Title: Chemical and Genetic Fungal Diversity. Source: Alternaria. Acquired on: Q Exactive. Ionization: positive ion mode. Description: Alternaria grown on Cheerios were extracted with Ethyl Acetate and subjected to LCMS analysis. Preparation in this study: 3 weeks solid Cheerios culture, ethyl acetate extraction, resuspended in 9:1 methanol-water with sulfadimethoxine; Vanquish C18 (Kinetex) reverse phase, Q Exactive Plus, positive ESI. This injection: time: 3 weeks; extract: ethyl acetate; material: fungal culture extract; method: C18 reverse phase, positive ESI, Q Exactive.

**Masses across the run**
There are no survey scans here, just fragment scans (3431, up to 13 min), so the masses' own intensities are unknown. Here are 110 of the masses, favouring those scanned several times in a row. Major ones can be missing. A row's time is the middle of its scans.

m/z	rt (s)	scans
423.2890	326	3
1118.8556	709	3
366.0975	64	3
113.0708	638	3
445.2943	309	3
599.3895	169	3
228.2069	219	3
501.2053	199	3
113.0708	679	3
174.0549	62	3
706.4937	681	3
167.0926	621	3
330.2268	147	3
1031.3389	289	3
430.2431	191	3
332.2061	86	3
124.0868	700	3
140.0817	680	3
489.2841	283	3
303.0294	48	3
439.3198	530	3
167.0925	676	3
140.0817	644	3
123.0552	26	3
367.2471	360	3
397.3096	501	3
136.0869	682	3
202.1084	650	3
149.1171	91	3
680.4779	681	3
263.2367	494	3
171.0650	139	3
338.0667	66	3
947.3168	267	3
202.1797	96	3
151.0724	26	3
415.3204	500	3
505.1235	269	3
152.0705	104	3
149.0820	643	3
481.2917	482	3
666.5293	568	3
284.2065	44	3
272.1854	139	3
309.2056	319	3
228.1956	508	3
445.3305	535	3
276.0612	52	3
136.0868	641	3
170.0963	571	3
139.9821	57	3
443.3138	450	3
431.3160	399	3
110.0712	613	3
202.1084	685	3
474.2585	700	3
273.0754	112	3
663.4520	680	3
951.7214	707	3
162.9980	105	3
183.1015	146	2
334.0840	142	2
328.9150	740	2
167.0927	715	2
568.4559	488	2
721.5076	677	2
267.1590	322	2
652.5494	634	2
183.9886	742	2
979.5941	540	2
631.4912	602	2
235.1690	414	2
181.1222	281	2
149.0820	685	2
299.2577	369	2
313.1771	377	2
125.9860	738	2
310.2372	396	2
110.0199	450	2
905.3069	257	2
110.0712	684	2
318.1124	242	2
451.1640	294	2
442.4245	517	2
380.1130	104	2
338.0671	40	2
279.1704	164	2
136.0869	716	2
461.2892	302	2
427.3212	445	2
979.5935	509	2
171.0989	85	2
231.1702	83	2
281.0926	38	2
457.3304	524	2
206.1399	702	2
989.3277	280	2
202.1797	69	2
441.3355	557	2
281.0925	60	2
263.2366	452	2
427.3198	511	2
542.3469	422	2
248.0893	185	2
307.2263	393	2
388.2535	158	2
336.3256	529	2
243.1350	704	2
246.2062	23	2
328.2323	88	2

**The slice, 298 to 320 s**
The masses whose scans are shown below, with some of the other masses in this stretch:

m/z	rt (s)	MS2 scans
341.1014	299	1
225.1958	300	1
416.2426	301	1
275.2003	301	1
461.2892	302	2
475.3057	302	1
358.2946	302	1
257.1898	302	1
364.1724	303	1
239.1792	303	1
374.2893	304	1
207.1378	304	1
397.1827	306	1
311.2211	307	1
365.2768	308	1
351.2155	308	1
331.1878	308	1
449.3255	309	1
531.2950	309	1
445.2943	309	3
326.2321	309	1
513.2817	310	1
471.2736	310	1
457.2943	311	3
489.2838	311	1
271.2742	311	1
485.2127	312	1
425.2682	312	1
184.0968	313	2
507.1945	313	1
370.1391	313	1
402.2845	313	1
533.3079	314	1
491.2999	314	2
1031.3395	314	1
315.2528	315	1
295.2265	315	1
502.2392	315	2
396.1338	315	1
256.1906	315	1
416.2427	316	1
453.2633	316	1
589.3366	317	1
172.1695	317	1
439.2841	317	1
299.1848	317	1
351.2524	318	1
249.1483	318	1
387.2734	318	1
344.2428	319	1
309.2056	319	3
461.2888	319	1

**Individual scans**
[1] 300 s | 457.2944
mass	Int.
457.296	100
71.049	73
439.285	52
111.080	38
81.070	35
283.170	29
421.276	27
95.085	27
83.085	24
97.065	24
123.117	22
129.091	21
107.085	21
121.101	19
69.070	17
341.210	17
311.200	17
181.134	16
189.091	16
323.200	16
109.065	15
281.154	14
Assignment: Ion formula C28H41O5+; adduct and structure open.
Fragment ions:
- 69.070: C5H9+
- 71.049: C4H7O+
- 81.070: C6H9+
- 83.085: C6H11+
- 95.085: C7H11+
- 97.065: C6H9O+
- 107.085: C8H11+
- 109.065: C7H9O+
- 111.080: C7H11O+
- 129.091: C7H13O2+
- 189.091: C12H13O2+
- 281.154: C19H21O2+
- 283.170: C19H23O2+
- 311.200: C21H27O2+
- 323.200: C22H27O2+
- 341.210: C22H29O3+
- 439.285: C28H39O4+
- 457.296: precursor

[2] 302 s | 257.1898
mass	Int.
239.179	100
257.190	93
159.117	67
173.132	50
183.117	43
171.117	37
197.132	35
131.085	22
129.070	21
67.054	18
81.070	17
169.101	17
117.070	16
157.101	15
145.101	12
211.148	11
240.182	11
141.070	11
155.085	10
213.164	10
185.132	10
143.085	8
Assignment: Ion formula C18H25O+; adduct and structure open.
Fragment ions:
- 67.054: C5H7+
- 81.070: C6H9+
- 117.070: C9H9+
- 129.070: C10H9+
- 131.085: C10H11+
- 141.070: C11H9+
- 143.085: C11H11+
- 145.101: C11H13+
- 155.085: C12H11+
- 157.101: C12H13+
- 159.117: C12H15+
- 169.101: C13H13+
- 171.117: C13H15+
- 173.132: C13H17+
- 183.117: C14H15+
- 185.132: C14H17+
- 197.132: C15H17+
- 211.148: C16H19+
- 213.164: C16H21+
- 239.179: C18H23+
- 257.190: precursor

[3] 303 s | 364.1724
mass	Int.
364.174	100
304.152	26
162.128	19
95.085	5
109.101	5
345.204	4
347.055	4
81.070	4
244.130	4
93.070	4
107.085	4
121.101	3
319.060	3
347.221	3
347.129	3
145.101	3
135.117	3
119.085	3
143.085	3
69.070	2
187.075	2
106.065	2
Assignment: Ion formula C17H27NNaO6+; adduct and structure open. This ion alone may not settle the call.
Fragment ions:
- 69.070: C5H9+
- 81.070: C6H9+
- 93.070: C7H9+
- 95.085: C7H11+
- 106.065: C7H8N+
- 107.085: C8H11+
- 109.101: C8H13+
- 119.085: C9H11+
- 135.117: C10H15+
- 143.085: C11H11+
- 145.101: C11H13+
- 162.128: C11H16N+
- 187.075: C12H11O2+
- 244.130: C13H19NNaO2+
- 304.152: C15H23NNaO4+
- 364.174: precursor

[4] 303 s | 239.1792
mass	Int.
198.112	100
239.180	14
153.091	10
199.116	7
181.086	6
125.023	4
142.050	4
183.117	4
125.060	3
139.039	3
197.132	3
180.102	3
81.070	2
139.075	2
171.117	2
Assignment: Ion formula probably C18H23+. May be an in-source fragment. Much of the strong signal is not assigned to this ion.

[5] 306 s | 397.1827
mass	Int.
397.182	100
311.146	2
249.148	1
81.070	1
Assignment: Ion formula probably C18H30NaO8+.
Fragment ions:
- 81.070: C6H9+
- 249.148: C15H21O3+
- 311.146: C14H24NaO6+
- 397.182: precursor

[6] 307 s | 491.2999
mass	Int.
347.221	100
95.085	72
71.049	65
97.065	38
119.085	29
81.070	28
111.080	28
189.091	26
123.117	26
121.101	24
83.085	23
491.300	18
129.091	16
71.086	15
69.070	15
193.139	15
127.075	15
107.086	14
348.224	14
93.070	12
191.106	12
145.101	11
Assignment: Ion formula probably C28H43O7+.
Fragment ions:
- 69.070: C5H9+
- 71.049: C4H7O+
- 71.086: C5H11+
- 81.070: C6H9+
- 83.085: C6H11+
- 93.070: C7H9+
- 95.085: C7H11+
- 97.065: C6H9O+
- 107.086: C8H11+
- 111.080: C7H11O+
- 119.085: C9H11+
- 127.075: C7H11O2+
- 129.091: C7H13O2+
- 145.101: C11H13+
- 189.091: C12H13O2+
- 191.106: C12H15O2+
- 347.221: C21H31O4+
- 491.300: precursor

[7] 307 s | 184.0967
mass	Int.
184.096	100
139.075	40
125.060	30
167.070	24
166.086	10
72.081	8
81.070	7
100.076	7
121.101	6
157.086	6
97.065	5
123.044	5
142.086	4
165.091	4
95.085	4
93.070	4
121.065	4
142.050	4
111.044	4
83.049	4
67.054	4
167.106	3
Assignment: Likely formula C9H13NO3 ([M+H]+, ion C9H14NO3+).
Chance of each structure for C9H13NO3 [M+H]+:
- 3-Aipta, CC(=O)C1=C(O)C(C(C)C)NC1=O: 20%
- none of these: 80%
Fragment ions:
- 67.054: C5H7+
- 72.081: C4H10N+
- 81.070: C6H9+
- 83.049: C5H7O+
- 93.070: C7H9+
- 95.085: C7H11+
- 97.065: C6H9O+
- 100.076: C5H10NO+
- 111.044: C6H7O2+
- 121.065: C8H9O+
- 123.044: C7H7O2+
- 125.060: C7H9O2+
- 139.075: C8H11O2+
- 142.050: C6H8NO3+
- 142.086: C7H12NO2+
- 157.086: C8H13O3+
- 166.086: C9H12NO2+
- 167.070: C9H11O3+
- 184.096: precursor

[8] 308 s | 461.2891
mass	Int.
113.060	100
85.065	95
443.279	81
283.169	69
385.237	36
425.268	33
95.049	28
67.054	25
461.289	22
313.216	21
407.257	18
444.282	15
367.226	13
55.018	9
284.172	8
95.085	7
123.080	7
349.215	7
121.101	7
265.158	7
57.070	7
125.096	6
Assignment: Ion formula C27H41O6+; adduct and structure open.
Fragment ions:
- 55.018: C3H3O+
- 57.070: C4H9+
- 67.054: C5H7+
- 85.065: C5H9O+
- 95.049: C6H7O+
- 95.085: C7H11+
- 113.060: C6H9O2+
- 123.080: C8H11O+
- 125.096: C8H13O+
- 283.169: C19H23O2+
- 313.216: C21H29O2+
- 349.215: C24H29O2+
- 367.226: C24H31O3+
- 385.237: C24H33O4+
- 407.257: C27H35O3+
- 425.268: C27H37O4+
- 443.279: C27H39O5+
- 461.289: precursor

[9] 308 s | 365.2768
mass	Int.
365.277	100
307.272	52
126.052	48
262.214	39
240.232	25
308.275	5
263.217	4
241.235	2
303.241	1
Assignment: Lauramidopropyl betaine, CCCCCCCCCCCC(=O)NCCC[N+](C)(C)CC(=O)[O-] or a close isomer (C19H38N2O3, [M+Na]+). Class: Carboxylic acids and derivatives.
Fragment ions:
- 126.052: C4H9NNaO2+
- 240.232: C15H30NO+
- 262.214: C15H29NNaO+
- 307.272: C17H36N2NaO+
- 365.277: precursor

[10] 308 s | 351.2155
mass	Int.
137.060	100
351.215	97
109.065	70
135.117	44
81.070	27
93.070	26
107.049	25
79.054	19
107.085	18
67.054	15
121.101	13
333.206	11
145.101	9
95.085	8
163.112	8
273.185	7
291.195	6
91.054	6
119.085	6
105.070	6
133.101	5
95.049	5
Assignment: Ion formula C20H31O5+; adduct and structure open.
Fragment ions:
- 67.054: C5H7+
- 79.054: C6H7+
- 81.070: C6H9+
- 91.054: C7H7+
- 93.070: C7H9+
- 95.049: C6H7O+
- 95.085: C7H11+
- 105.070: C8H9+
- 107.049: C7H7O+
- 107.085: C8H11+
- 109.065: C7H9O+
- 119.085: C9H11+
- 133.101: C10H13+
- 135.117: C10H15+
- 137.060: C8H9O2+
- 145.101: C11H13+
- 163.112: C11H15O+
- 273.185: C18H25O2+
- 291.195: C18H27O3+
- 333.206: C20H29O4+
- 351.215: precursor

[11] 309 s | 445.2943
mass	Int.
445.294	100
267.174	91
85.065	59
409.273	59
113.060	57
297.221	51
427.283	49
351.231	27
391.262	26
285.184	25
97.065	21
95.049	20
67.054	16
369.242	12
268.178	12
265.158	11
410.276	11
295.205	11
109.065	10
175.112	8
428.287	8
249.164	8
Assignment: Ion formula C27H41O5+; adduct and structure open.
Fragment ions:
- 67.054: C5H7+
- 85.065: C5H9O+
- 95.049: C6H7O+
- 97.065: C6H9O+
- 109.065: C7H9O+
- 113.060: C6H9O2+
- 175.112: C12H15O+
- 267.174: C19H23O+
- 285.184: C19H25O2+
- 295.205: C21H27O+
- 297.221: C21H29O+
- 351.231: C24H31O2+
- 369.242: C24H33O3+
- 391.262: C27H35O2+
- 409.273: C27H37O3+
- 427.283: C27H39O4+
- 445.294: precursor

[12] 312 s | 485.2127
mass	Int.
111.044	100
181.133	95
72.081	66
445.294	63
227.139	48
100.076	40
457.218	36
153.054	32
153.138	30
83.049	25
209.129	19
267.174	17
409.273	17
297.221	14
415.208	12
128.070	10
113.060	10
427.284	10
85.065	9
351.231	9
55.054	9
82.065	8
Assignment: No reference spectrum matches. Formula candidates: C22H33N2O10+, score 0.50. If C22H33N2O10+: assigned ions: 457.218 C21H33N2O9+, 415.208 C19H31N2O8+, 297.221 C21H29O+, 267.174 C19H23O+, 227.139 C11H19N2O3+, 209.129 C11H17N2O2+, 181.133 C10H17N2O+, 153.138 C9H17N2+, 153.054 C8H9O3+, 128.070 C6H10NO2+, 113.060 C6H9O2+, 111.044 C6H7O2+, 100.076 C5H10NO+, 85.065 C5H9O+, 83.049 C5H7O+, 82.065 C5H8N+, 72.081 C4H10N+, 55.054 C4H7+. Losses from the precursor: CO to 457.218.

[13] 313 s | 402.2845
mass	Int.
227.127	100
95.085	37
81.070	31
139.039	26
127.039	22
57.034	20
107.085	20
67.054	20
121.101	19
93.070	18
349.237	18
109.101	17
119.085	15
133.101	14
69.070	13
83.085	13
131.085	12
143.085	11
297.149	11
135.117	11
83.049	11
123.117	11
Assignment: Likely formula C21H36O6 ([M+NH4]+, ion C21H40NO6+).
Fragment ions:
- 57.034: C3H5O+
- 67.054: C5H7+
- 69.070: C5H9+
- 81.070: C6H9+
- 83.049: C5H7O+
- 83.085: C6H11+
- 93.070: C7H9+
- 95.085: C7H11+
- 107.085: C8H11+
- 109.101: C8H13+
- 119.085: C9H11+
- 127.039: C6H7O3+
- 131.085: C10H11+
- 133.101: C10H13+
- 135.117: C10H15+
- 139.039: C7H7O3+
- 143.085: C11H11+
- 227.127: C12H19O4+
- 349.237: C21H33O4+

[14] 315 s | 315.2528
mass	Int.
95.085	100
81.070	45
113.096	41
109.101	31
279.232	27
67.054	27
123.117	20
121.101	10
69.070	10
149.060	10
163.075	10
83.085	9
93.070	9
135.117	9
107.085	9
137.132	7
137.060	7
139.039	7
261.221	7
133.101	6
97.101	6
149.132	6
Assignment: Likely formula C18H34O4 ([M+H]+, ion C18H35O4+). Class: Fatty Acyls.
Fragment ions:
- 67.054: C5H7+
- 69.070: C5H9+
- 81.070: C6H9+
- 83.085: C6H11+
- 93.070: C7H9+
- 95.085: C7H11+
- 97.101: C7H13+
- 107.085: C8H11+
- 109.101: C8H13+
- 113.096: C7H13O+
- 133.101: C10H13+
- 135.117: C10H15+
- 137.060: C8H9O2+
- 137.132: C10H17+
- 149.132: C11H17+
- 261.221: C18H29O+
- 279.232: C18H31O2+

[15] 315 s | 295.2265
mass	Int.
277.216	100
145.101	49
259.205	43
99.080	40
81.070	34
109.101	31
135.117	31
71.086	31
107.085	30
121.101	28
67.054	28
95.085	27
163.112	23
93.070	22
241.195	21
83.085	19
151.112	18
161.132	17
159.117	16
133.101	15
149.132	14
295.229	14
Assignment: Ion formula C18H31O3+; adduct and structure open.
Fragment ions:
- 67.054: C5H7+
- 71.086: C5H11+
- 81.070: C6H9+
- 83.085: C6H11+
- 93.070: C7H9+
- 95.085: C7H11+
- 99.080: C6H11O+
- 107.085: C8H11+
- 109.101: C8H13+
- 133.101: C10H13+
- 135.117: C10H15+
- 145.101: C11H13+
- 149.132: C11H17+
- 151.112: C10H15O+
- 159.117: C12H15+
- 161.132: C12H17+
- 163.112: C11H15O+
- 241.195: C18H25+
- 259.205: C18H27O+
- 277.216: C18H29O2+
- 295.229: precursor

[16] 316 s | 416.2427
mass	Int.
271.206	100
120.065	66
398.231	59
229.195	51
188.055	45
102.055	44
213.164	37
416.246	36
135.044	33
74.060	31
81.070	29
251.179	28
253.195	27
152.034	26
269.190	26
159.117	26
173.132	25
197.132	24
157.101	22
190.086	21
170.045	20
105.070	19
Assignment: Ion formula C24H34NO5+; adduct and structure open.
Fragment ions:
- 74.060: C3H8NO+
- 81.070: C6H9+
- 102.055: C4H8NO2+
- 105.070: C8H9+
- 120.065: C4H10NO3+
- 135.044: C8H7O2+
- 152.034: C7H6NO3+
- 157.101: C12H13+
- 159.117: C12H15+
- 170.045: C7H8NO4+
- 173.132: C13H17+
- 188.055: C7H10NO5+
- 190.086: C11H12NO2+
- 197.132: C15H17+
- 213.164: C16H21+
- 229.195: C17H25+
- 251.179: C19H23+
- 253.195: C19H25+
- 269.190: C19H25O+
- 271.206: C19H27O+
- 398.231: C24H32NO4+
- 416.246: precursor

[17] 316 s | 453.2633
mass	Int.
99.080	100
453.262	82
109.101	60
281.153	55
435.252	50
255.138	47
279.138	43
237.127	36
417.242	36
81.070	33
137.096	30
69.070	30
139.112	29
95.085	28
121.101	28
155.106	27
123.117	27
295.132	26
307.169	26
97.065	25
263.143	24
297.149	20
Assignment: Ion formula C28H37O5+; adduct and structure open.
Fragment ions:
- 69.070: C5H9+
- 81.070: C6H9+
- 95.085: C7H11+
- 97.065: C6H9O+
- 99.080: C6H11O+
- 109.101: C8H13+
- 137.096: C9H13O+
- 139.112: C9H15O+
- 155.106: C9H15O2+
- 237.127: C17H17O+
- 255.138: C17H19O2+
- 263.143: C19H19O+
- 279.138: C19H19O2+
- 281.153: C19H21O2+
- 295.132: C19H19O3+
- 297.149: C19H21O3+
- 307.169: C21H23O2+
- 417.242: C28H33O3+
- 435.252: C28H35O4+
- 453.262: precursor

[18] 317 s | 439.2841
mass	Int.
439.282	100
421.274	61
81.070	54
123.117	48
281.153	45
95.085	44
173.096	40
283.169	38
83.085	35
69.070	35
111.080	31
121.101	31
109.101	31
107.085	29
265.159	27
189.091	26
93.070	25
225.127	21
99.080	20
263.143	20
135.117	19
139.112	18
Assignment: Ion formula probably C28H39O4+.
Fragment ions:
- 69.070: C5H9+
- 81.070: C6H9+
- 83.085: C6H11+
- 93.070: C7H9+
- 95.085: C7H11+
- 99.080: C6H11O+
- 107.085: C8H11+
- 109.101: C8H13+
- 111.080: C7H11O+
- 135.117: C10H15+
- 139.112: C9H15O+
- 173.096: C12H13O+
- 189.091: C12H13O2+
- 225.127: C16H17O+
- 263.143: C19H19O+
- 265.159: C19H21O+
- 281.153: C19H21O2+
- 283.169: C19H23O2+
- 421.274: C28H37O3+
- 439.282: precursor

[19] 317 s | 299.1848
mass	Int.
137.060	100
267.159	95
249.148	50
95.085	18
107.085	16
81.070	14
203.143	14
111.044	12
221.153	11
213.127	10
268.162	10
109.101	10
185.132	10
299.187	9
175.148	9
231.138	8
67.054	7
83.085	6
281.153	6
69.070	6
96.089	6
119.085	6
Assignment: Likely formula C16H26O5 ([M+H]+, ion C16H27O5+).
Chance of each structure for C16H26O5 [M+H]+:
- 9-(2-methoxy-3,4-dimethyl-5-oxofuran-2-yl)nonanoic acid, COC1(CCCCCCCCC(=O)O)OC(=O)C(C)=C1C (in silico): 13%
- none of these: 87%
Fragment ions:
- 67.054: C5H7+
- 69.070: C5H9+
- 81.070: C6H9+
- 83.085: C6H11+
- 95.085: C7H11+
- 107.085: C8H11+
- 109.101: C8H13+
- 111.044: C6H7O2+
- 119.085: C9H11+
- 137.060: C8H9O2+
- 175.148: C13H19+
- 185.132: C14H17+
- 203.143: C14H19O+
- 213.127: C15H17O+
- 221.153: C14H21O2+
- 231.138: C15H19O2+
- 249.148: C15H21O3+
- 267.159: C15H23O4+
- 299.187: precursor

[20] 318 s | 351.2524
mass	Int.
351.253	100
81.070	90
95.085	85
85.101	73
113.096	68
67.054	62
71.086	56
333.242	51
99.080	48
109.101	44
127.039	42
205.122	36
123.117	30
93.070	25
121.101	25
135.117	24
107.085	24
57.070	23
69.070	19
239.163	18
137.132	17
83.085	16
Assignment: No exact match. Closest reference: FA 20:2;O ([M+H-H2O]+ 307.2632), shifted by +43.9898 (+CO2). Ion formula C21H35O4+. Reads as a carboxyl group added. Treat the relationship as a lead only.
Fragment ions:
- 57.070: C4H9+
- 67.054: C5H7+
- 69.070: C5H9+
- 71.086: C5H11+
- 81.070: C6H9+
- 83.085: C6H11+
- 85.101: C6H13+
- 93.070: C7H9+
- 95.085: C7H11+
- 99.080: C6H11O+
- 107.085: C8H11+
- 109.101: C8H13+
- 113.096: C7H13O+
- 135.117: C10H15+
- 137.132: C10H17+
- 205.122: C13H17O2+
- 333.242: C21H33O3+
- 351.253: precursor

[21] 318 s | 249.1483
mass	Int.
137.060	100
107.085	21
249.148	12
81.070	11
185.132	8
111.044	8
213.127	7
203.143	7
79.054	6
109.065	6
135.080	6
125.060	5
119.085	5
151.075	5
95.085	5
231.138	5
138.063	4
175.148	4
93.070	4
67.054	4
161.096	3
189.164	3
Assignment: Ion formula C15H21O3+; adduct and structure open.
Fragment ions:
- 79.054: C6H7+
- 81.070: C6H9+
- 95.085: C7H11+
- 107.085: C8H11+
- 109.065: C7H9O+
- 111.044: C6H7O2+
- 119.085: C9H11+
- 125.060: C7H9O2+
- 135.080: C9H11O+
- 137.060: C8H9O2+
- 151.075: C9H11O2+
- 185.132: C14H17+
- 203.143: C14H19O+
- 213.127: C15H17O+
- 231.138: C15H19O2+
- 249.148: precursor

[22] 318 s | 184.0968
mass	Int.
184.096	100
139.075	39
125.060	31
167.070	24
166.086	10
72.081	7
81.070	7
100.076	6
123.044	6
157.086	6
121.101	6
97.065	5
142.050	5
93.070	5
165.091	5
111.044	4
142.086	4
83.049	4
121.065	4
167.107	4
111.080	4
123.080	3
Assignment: Likely formula C9H13NO3 ([M+H]+, ion C9H14NO3+).
Chance of each structure for C9H13NO3 [M+H]+:
- 3-Aipta, CC(=O)C1=C(O)C(C(C)C)NC1=O: 20%
- none of these: 80%
Fragment ions:
- 72.081: C4H10N+
- 81.070: C6H9+
- 83.049: C5H7O+
- 93.070: C7H9+
- 97.065: C6H9O+
- 100.076: C5H10NO+
- 111.044: C6H7O2+
- 111.080: C7H11O+
- 121.065: C8H9O+
- 123.044: C7H7O2+
- 123.080: C8H11O+
- 125.060: C7H9O2+
- 139.075: C8H11O2+
- 142.050: C6H8NO3+
- 142.086: C7H12NO2+
- 157.086: C8H13O3+
- 166.086: C9H12NO2+
- 167.070: C9H11O3+
- 184.096: precursor

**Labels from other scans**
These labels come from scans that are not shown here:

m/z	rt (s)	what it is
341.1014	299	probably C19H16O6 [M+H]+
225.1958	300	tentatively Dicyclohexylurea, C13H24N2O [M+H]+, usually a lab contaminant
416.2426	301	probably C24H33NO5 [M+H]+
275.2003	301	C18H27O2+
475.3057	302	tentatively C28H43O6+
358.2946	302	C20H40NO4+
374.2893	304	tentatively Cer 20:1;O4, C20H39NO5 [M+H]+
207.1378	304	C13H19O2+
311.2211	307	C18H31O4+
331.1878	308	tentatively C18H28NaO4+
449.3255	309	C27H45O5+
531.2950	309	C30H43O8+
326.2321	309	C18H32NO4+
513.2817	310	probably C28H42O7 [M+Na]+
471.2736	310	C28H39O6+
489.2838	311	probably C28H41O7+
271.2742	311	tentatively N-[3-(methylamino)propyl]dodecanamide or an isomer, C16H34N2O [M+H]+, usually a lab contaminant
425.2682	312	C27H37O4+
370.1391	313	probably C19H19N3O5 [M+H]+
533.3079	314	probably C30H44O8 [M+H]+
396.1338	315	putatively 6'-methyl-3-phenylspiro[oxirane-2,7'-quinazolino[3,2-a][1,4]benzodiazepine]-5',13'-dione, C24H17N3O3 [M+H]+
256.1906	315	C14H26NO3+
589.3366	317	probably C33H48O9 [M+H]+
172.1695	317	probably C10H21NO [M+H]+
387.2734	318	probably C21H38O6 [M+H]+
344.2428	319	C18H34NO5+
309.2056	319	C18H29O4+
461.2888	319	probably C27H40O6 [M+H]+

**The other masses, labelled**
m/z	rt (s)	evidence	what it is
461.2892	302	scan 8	C27H41O6+
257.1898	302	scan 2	C18H25O+
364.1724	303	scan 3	probably C17H27NNaO6+
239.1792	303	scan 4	tentatively C18H23+ (the spectrum may be mixed)
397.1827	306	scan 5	tentatively C18H30NaO8+
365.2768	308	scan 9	Lauramidopropyl betaine or an isomer, C19H38N2O3 [M+Na]+, usually a lab contaminant
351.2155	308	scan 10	C20H31O5+
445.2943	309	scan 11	C27H41O5+
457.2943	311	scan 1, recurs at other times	C28H41O5+ (perhaps background, or a peak's tail)
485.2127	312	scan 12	no label
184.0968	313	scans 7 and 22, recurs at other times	probably C9H13NO3 [M+H]+ (perhaps background, or a peak's tail)
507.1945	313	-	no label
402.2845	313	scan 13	probably C21H36O6 [M+NH4]+
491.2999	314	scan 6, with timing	probably [M+H]+ of the molecule that gives 513.2817 (C28H42O7)
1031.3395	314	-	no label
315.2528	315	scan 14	probably C18H34O4 [M+H]+
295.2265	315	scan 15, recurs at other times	C18H31O3+ (perhaps background, or a peak's tail)
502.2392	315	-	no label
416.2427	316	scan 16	C24H34NO5+
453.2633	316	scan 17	C28H37O5+
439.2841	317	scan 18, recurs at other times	tentatively C28H39O4+ (perhaps background, or a peak's tail)
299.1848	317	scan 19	probably C16H26O5 [M+H]+
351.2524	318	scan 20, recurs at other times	C21H35O4+ (perhaps background, or a peak's tail)
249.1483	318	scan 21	C15H21O3+

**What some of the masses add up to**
- At 310 s, 2 masses probably come from one molecule, C28H42O7: 513.2817 [M+Na]+ and 491.2999 [M+H]+.